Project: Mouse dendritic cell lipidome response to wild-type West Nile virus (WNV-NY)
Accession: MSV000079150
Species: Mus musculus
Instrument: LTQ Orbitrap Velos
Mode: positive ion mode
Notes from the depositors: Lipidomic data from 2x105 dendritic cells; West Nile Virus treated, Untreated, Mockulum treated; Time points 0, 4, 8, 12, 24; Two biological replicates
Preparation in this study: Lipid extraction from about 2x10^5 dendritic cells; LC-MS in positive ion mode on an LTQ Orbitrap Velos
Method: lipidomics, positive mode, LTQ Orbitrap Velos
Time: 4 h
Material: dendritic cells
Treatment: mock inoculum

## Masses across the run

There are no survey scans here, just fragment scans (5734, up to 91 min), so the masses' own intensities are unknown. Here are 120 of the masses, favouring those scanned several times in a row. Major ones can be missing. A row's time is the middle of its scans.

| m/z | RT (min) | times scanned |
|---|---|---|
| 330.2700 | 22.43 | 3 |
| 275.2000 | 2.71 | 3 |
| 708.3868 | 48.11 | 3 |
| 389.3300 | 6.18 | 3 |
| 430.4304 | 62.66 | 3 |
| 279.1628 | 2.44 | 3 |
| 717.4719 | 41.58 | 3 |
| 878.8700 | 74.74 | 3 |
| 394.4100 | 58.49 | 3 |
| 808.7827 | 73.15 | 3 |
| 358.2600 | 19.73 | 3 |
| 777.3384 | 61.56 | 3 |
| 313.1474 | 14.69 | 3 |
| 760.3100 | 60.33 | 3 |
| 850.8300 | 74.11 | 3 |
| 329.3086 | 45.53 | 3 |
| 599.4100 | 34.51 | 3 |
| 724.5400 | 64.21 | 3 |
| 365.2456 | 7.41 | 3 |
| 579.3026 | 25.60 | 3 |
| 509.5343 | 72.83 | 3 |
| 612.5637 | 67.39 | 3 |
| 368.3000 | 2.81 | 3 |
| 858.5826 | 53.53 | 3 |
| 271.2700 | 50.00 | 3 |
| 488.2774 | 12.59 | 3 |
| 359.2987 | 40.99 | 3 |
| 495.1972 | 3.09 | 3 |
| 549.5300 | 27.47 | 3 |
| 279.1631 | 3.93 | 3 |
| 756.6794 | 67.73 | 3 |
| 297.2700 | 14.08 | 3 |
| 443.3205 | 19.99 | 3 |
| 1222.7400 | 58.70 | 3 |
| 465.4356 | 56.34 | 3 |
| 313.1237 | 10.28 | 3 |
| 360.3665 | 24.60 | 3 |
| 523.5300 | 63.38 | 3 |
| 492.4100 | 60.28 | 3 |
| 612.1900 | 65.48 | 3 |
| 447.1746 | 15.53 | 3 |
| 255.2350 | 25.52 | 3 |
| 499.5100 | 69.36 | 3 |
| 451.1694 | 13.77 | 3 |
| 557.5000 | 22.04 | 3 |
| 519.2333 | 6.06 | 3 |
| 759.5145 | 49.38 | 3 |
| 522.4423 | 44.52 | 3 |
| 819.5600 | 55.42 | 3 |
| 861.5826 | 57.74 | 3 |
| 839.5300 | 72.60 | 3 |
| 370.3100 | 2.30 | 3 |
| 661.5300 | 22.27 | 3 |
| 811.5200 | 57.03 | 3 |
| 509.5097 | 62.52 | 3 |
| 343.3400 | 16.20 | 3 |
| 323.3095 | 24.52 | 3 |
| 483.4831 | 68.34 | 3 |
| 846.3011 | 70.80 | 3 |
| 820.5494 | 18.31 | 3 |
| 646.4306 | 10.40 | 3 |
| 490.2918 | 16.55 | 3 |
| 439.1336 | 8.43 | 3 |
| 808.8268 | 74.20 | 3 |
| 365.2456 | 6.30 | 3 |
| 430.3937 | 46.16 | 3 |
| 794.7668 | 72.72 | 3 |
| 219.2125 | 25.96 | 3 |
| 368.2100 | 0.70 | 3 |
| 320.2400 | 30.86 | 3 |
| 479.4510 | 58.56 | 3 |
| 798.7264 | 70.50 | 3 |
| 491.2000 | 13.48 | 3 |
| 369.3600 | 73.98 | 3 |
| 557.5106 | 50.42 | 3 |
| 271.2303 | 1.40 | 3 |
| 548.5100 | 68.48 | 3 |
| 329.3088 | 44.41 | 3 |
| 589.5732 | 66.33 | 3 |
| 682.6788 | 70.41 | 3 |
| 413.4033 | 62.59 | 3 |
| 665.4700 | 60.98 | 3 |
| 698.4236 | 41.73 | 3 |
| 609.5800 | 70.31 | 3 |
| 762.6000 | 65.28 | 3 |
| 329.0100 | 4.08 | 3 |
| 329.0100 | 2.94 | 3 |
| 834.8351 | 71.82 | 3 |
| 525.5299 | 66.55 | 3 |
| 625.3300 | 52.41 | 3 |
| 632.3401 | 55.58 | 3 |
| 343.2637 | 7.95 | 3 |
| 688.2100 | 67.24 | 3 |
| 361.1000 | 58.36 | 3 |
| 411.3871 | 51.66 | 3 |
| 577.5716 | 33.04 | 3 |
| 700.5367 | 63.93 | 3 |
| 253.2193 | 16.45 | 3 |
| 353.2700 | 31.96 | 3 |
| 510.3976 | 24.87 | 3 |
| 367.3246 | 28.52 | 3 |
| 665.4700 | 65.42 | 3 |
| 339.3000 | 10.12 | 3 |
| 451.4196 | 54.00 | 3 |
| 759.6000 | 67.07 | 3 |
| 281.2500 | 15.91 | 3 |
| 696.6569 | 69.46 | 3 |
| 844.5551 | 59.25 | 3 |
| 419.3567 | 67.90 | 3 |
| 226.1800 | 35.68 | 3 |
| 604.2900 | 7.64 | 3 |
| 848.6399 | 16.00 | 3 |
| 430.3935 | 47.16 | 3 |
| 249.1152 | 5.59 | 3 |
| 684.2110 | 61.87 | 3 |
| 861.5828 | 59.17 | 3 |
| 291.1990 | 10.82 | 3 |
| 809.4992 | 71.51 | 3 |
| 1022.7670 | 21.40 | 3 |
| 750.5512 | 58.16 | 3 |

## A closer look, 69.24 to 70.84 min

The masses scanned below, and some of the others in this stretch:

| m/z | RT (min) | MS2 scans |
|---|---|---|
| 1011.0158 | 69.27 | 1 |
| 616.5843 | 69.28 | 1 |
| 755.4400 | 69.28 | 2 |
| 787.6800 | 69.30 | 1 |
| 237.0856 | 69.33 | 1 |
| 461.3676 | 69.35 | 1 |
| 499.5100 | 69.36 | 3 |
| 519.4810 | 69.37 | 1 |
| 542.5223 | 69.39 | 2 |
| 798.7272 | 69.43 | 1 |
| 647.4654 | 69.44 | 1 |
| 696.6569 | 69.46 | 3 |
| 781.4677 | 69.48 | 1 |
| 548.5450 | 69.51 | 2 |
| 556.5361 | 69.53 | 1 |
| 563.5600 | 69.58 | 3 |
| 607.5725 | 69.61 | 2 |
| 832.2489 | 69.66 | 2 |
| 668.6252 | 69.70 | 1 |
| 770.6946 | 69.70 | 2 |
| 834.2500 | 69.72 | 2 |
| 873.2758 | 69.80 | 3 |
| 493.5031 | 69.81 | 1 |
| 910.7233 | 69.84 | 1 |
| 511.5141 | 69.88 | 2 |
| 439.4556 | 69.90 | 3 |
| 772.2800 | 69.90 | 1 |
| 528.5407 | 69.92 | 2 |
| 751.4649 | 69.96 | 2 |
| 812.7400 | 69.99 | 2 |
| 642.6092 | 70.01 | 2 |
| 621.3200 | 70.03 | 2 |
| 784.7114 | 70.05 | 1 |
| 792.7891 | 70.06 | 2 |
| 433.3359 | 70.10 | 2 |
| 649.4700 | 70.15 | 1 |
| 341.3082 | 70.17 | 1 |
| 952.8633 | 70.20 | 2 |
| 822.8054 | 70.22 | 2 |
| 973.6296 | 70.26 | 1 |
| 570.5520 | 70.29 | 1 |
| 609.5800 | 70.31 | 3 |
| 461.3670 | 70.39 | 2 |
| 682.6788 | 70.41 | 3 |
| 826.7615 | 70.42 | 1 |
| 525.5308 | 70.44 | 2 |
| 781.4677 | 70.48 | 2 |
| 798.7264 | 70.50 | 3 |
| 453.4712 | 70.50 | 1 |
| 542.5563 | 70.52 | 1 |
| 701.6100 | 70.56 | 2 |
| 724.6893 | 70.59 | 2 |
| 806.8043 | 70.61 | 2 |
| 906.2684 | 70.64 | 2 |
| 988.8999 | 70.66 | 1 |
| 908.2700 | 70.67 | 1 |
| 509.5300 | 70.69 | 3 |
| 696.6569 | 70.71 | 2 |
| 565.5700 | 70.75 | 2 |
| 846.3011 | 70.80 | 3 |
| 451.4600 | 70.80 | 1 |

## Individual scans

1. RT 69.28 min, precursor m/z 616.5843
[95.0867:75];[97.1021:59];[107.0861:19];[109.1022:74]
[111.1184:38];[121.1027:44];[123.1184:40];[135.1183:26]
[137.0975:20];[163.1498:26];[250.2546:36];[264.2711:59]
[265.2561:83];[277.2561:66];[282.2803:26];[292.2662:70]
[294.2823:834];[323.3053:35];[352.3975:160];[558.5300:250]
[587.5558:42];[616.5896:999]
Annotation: Low-mass fragments fit 121.1027 C9H13+, 109.1022 C8H13+, 97.1021 C7H13+, 95.0867 C7H11+. No confident formula. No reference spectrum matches.

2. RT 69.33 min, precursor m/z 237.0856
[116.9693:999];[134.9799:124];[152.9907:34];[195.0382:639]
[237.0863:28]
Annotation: Likely calcium adduct ion: CaC8H21O3S+. Confidence 0.93.

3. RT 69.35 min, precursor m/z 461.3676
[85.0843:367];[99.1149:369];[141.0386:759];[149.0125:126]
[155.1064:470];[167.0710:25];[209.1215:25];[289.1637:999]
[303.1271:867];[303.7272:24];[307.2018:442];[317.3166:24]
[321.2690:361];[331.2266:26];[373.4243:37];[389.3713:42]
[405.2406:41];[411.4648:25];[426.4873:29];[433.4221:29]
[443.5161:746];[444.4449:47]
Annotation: Best ion formula, uncertain: C29H49O4+. This scan alone may not settle the call. Much of the strong signal is not assigned to this ion.

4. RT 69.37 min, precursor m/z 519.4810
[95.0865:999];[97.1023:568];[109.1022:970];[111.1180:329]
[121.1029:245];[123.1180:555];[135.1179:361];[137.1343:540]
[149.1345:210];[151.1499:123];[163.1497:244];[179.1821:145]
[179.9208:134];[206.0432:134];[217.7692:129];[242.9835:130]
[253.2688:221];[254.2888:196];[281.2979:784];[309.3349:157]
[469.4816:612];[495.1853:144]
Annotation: Low-mass fragments fit 163.1497 C12H19+, 151.1499 C11H19+, 149.1345 C11H17+, 137.1343 C10H17+, 135.1179 C10H15+, 123.1180 C9H15+, 121.1029 C9H13+, 111.1180 C8H15+, 109.1022 C8H13+, 97.1023 C7H13+, 95.0865 C7H11+. No confident formula. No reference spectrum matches.

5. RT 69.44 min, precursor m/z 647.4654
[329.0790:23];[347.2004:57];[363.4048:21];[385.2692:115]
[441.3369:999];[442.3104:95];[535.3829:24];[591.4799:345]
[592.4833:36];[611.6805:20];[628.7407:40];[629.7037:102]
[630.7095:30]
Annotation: Best ion formula, uncertain: C42H64O3P+. This scan alone may not settle the call.

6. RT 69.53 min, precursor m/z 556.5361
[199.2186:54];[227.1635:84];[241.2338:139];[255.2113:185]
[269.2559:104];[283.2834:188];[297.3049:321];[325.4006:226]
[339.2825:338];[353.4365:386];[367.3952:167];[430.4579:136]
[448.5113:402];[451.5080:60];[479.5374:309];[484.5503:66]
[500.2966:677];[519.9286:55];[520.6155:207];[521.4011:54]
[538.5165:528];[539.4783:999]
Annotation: Best ion formula, uncertain: C34H70NO4+.

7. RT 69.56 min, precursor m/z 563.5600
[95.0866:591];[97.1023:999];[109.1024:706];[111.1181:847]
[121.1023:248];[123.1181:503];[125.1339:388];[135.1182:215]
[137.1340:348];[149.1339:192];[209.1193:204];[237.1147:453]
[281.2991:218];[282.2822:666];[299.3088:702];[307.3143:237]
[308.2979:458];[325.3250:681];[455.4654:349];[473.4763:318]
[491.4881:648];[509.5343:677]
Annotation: Best ion formula, uncertain: C36H71N2O2+. Confidence 0.81.
Assigned peaks:
m/z 95.0866 C7H11+
m/z 97.1023 C7H13+
m/z 109.1024 C8H13+
m/z 111.1181 C8H15+
m/z 121.1023 C9H13+
m/z 123.1181 C9H15+
m/z 125.1339 C9H17+
m/z 135.1182 C10H15+
m/z 137.1340 C10H17+
m/z 149.1339 C11H17+
m/z 281.2991 C18H37N2+
m/z 282.2822 C18H36NO+
m/z 299.3088 C18H39N2O+
m/z 307.3143 C20H39N2+
m/z 308.2979 C20H38NO+
m/z 325.3250 C20H41N2O+
m/z 473.4763 C33H61O+ (C3H10N2O lost)
m/z 491.4881 C33H63O2+ (C3H8N2 lost)
m/z 509.5343 C34H69O2+ (C2H2N2 lost)

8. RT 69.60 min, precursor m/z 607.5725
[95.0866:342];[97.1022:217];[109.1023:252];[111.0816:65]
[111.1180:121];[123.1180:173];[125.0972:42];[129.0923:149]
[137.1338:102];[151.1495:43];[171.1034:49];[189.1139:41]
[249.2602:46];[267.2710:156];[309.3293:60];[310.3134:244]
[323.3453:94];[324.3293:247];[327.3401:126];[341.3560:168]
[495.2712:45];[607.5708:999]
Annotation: Best ion formula, uncertain: C39H75O4+. Confidence 0.68.
Assigned peaks:
m/z 95.0866 C7H11+
m/z 97.1022 C7H13+
m/z 109.1023 C8H13+
m/z 111.0816 C7H11O+
m/z 111.1180 C8H15+
m/z 123.1180 C9H15+
m/z 125.0972 C8H13O+
m/z 129.0923 C7H13O2+
m/z 137.1338 C10H17+
m/z 151.1495 C11H19+
m/z 171.1034 C9H15O3+
m/z 189.1139 C9H17O4+
m/z 249.2602 C18H33+
m/z 267.2710 C18H35O+
m/z 607.5708 precursor

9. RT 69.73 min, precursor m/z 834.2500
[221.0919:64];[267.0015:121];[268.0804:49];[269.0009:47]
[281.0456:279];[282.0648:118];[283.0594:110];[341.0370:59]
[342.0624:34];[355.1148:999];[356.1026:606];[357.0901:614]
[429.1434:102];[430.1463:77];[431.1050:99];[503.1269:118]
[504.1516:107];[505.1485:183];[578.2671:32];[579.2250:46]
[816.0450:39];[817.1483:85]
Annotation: Likely siloxane background ion. This scan alone may not settle the call. Confidence 0.93.

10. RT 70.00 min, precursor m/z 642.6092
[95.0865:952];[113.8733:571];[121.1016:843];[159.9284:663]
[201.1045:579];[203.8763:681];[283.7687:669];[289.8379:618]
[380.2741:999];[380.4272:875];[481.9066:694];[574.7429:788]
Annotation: Composition C39H80NO5+; not identified further.

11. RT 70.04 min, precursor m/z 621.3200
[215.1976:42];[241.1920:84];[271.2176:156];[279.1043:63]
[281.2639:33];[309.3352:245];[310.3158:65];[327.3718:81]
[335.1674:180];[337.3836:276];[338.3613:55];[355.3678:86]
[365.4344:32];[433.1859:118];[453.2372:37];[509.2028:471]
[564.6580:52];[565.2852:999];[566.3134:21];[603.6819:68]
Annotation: Best ion formula, uncertain: C33H51O7P2+. This scan alone may not settle the call.

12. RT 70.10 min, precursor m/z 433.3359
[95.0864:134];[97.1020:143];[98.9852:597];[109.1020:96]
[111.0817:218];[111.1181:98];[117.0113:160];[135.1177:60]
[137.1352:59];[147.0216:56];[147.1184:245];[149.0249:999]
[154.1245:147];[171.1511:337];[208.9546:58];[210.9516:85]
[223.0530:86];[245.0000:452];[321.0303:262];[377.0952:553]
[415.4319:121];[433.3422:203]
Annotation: Low-mass fragments fit 147.1184 C11H15+, 135.1177 C10H15+, 111.1181 C8H15+, 109.1020 C8H13+, 97.1020 C7H13+, 95.0864 C7H11+. No confident formula. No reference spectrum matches.

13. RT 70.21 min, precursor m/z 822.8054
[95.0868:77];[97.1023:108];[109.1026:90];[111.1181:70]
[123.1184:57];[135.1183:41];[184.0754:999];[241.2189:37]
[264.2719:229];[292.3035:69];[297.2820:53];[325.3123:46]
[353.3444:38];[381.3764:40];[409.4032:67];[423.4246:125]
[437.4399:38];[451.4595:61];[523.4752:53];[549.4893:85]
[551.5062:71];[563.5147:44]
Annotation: Low-mass fragments fit 123.1184 C9H15+, 111.1181 C8H15+, 109.1026 C8H13+, 97.1023 C7H13+, 95.0868 C7H11+. No confident formula. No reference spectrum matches.

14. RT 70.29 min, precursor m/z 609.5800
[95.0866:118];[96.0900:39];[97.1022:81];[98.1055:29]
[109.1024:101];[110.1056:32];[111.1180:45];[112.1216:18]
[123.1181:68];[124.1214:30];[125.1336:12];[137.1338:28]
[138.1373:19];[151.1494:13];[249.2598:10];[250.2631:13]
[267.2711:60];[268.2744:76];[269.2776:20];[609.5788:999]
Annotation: Best ion formula, uncertain: C39H75O4+. What was isolated is the M+2 isotope of that ion. Confidence 0.71.

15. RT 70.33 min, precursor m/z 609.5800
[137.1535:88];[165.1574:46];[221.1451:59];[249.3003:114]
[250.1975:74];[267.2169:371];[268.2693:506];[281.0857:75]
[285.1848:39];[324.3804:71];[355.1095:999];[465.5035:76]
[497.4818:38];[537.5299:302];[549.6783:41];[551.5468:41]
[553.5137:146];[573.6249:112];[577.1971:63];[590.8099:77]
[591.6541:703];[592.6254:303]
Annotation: Best ion formula, uncertain: C39H75O4+. What was isolated is the M+2 isotope of that ion.

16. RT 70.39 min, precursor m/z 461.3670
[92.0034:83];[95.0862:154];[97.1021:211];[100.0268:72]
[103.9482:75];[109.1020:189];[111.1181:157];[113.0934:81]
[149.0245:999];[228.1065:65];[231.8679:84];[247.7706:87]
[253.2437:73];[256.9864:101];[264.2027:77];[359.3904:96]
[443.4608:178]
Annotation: Best ion formula, uncertain: C29H49O4+. Confidence 0.77.
Ranked candidates for C29H48O4 [M+H]+:
1-O-decyl 2-O-undecyl benzene-1,2-dicarboxylate, CCCCCCCCCCCOC(=O)c1ccccc1C(=O)OCCCCCCCCCC, p=24%
1-O-decyl 2-O-(9-methyldecyl) benzene-1,2-dicarboxylate, CCCCCCCCCCOC(=O)c1ccccc1C(=O)OCCCCCCCCC(C)C, p=8%
2-O-(8-methylnonyl) 1-O-undecyl benzene-1,2-dicarboxylate, CCCCCCCCCCCOC(=O)c1ccccc1C(=O)OCCCCCCCC(C)C, p=5%
CCCCCCCCCCCCCCOC(=O)c1ccccc1C(=O)OC(C)CCC(C)C, p=3%
none of these, p=60%
Assigned peaks:
m/z 95.0862 C7H11+
m/z 97.1021 C7H13+
m/z 109.1020 C8H13+
m/z 111.1181 C8H15+
m/z 149.0245 C8H5O3+

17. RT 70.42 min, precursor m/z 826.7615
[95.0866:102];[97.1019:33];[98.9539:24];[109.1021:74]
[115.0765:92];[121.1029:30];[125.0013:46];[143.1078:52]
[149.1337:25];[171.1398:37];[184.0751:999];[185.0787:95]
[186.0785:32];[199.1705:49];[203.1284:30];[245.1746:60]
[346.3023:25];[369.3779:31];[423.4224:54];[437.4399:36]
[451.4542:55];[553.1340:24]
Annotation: Low-mass fragments fit 109.1021 C8H13+, 95.0866 C7H11+. No confident formula. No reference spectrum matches.

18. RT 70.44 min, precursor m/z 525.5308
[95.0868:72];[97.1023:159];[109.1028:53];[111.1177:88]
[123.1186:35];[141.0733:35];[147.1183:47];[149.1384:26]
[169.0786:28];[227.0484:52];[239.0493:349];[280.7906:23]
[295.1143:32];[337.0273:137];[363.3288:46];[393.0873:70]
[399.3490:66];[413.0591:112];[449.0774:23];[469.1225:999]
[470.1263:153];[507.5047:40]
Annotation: Low-mass fragments fit 111.1177 C8H15+, 109.1028 C8H13+, 97.1023 C7H13+, 95.0868 C7H11+. No confident formula. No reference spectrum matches.

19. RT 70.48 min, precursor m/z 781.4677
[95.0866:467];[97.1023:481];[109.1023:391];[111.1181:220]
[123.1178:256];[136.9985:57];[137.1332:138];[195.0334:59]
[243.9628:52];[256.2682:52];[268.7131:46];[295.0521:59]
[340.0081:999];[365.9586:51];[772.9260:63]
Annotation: Low-mass fragments fit 123.1178 C9H15+, 111.1181 C8H15+, 109.1023 C8H13+, 97.1023 C7H13+, 95.0866 C7H11+. No confident formula. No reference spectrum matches.

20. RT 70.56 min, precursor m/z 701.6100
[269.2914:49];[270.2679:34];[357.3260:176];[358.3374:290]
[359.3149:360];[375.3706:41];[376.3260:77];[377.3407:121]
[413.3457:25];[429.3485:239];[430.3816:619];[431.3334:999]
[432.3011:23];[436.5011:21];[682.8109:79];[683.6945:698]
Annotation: Best ion formula, uncertain: C43H82NaO5+. This ion alone may not settle the call. Much of the strong signal is not assigned to this ion.

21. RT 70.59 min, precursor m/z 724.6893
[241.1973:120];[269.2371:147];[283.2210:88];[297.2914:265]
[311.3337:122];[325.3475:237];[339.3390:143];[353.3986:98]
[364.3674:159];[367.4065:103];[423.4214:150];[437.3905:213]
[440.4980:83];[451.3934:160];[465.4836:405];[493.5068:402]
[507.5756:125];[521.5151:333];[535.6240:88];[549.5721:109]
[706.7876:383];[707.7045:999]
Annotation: Best ion formula, uncertain: C45H90NO5+. This scan alone may not settle the call.

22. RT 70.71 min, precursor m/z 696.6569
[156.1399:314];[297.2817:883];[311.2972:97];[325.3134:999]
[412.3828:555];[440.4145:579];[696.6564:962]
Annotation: Best ion formula, uncertain: C43H86NO5+. Confidence 0.79.
Assigned peaks:
m/z 156.1399 C9H18NO+
m/z 297.2817 C19H37O2+
m/z 311.2972 C20H39O2+
m/z 325.3134 C21H41O2+
m/z 412.3828 C25H50NO3+
m/z 440.4145 C27H54NO3+
m/z 696.6564 precursor

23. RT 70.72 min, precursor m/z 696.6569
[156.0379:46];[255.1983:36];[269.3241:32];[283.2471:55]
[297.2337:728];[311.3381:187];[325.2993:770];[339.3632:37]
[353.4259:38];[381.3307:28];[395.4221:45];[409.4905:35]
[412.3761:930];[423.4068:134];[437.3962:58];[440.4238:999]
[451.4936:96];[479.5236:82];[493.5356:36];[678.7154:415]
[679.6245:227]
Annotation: Composition C43H86NO5+; not identified further.

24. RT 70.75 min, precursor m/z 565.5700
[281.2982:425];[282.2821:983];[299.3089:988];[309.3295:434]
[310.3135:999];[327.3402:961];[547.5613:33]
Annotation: [M+H]+ of C36H72N2O2; probably N-[2-(hexadecanoylamino)ethyl]octadecanamide, CCCCCCCCCCCCCCCCCC(=O)NCCNC(=O)CCCCCCCCCCCCCCC or a near isomer. Confidence 0.73.
Assigned peaks:
m/z 281.2982 C18H37N2+
m/z 282.2821 C18H36NO+
m/z 299.3089 C18H39N2O+
m/z 309.3295 C20H41N2+
m/z 310.3135 C20H40NO+
m/z 327.3402 C20H43N2O+

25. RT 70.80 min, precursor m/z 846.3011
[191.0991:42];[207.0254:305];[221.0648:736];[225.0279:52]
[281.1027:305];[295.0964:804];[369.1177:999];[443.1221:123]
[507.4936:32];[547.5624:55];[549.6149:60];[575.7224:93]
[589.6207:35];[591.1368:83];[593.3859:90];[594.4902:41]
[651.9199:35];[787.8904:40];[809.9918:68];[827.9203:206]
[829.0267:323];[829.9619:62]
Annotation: Likely siloxane background ion. This scan alone may not settle the call. Confidence 0.93.

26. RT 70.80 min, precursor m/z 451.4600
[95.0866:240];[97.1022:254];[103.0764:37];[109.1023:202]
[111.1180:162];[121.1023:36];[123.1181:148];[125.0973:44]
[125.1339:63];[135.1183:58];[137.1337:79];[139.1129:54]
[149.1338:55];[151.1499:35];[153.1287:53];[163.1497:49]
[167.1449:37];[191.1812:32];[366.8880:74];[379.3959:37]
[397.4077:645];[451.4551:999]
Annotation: Low-mass fragments fit 163.1497 C12H19+, 151.1499 C11H19+, 149.1338 C11H17+, 137.1337 C10H17+, 135.1183 C10H15+, 125.1339 C9H17+, 123.1181 C9H15+, 121.1023 C9H13+, 111.1180 C8H15+, 109.1023 C8H13+, 97.1022 C7H13+, 95.0866 C7H11+. No confident formula. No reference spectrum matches.

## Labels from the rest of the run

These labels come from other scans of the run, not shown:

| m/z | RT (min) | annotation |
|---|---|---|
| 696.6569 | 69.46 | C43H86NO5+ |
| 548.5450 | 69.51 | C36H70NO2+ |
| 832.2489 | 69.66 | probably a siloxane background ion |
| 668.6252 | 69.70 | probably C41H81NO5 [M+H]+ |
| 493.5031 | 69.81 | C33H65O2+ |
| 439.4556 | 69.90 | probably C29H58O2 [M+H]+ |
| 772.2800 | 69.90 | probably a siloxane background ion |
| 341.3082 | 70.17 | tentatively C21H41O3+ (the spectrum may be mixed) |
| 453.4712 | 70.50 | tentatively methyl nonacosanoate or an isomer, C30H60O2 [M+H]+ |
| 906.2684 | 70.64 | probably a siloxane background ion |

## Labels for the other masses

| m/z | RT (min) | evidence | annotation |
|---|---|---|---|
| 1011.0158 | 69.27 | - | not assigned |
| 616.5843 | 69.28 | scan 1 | not assigned |
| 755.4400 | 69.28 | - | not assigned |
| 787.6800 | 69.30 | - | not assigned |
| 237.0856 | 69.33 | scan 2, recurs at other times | probably a calcium adduct ion (perhaps background, or a peak's tail) |
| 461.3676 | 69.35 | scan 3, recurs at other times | tentatively C29H49O4+ (the spectrum may be mixed) (perhaps background, or a peak's tail) |
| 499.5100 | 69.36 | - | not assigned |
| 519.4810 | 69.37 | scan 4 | not assigned |
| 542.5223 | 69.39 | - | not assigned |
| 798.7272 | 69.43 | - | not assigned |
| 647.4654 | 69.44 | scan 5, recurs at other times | tentatively C42H64O3P+ (perhaps background, or a peak's tail) |
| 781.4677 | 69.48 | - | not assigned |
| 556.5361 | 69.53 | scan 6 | tentatively C34H70NO4+ |
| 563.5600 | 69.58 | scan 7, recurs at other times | tentatively C36H71N2O2+ (perhaps background, or a peak's tail) |
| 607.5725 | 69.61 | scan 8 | tentatively C39H75O4+ |
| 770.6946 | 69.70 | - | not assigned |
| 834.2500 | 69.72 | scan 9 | probably a siloxane background ion |
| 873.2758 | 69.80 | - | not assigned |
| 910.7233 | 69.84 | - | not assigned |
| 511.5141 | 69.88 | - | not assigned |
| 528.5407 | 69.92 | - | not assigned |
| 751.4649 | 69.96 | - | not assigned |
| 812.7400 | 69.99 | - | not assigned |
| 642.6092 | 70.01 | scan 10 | probably C39H80NO5+ |
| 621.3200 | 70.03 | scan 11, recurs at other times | tentatively C33H51O7P2+ (perhaps background, or a peak's tail) |
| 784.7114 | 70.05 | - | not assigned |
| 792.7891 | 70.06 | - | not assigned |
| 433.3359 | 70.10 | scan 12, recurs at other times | not assigned (perhaps background, or a peak's tail) |
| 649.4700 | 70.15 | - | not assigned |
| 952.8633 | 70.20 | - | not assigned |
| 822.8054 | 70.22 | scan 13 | not assigned |
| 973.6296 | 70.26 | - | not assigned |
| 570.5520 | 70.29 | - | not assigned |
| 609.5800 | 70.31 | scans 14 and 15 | perhaps an isotope peak of C39H75O4+ |
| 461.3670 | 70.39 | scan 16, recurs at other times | tentatively C29H49O4+ (perhaps background, or a peak's tail) |
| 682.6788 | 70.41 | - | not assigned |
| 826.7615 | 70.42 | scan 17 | not assigned |
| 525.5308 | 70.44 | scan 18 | not assigned |
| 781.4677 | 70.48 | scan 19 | not assigned |
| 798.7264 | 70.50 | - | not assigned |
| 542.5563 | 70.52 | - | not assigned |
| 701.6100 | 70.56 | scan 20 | tentatively C43H82NaO5+ (the spectrum may be mixed) |
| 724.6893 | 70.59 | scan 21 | tentatively C45H90NO5+ |
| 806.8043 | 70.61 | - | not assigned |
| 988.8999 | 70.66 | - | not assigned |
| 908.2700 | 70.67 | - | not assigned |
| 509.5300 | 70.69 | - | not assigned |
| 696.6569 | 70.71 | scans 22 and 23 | tentatively C43H86NO5+ |
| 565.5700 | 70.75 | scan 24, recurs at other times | likely N-[2-(hexadecanoylamino)ethyl]octadecanamide or an isomer, C36H72N2O2 [M+H]+, usually a lab contaminant (perhaps background, or a peak's tail) |
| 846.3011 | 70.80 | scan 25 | probably a siloxane background ion |
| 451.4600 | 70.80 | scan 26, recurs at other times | not assigned (perhaps background, or a peak's tail) |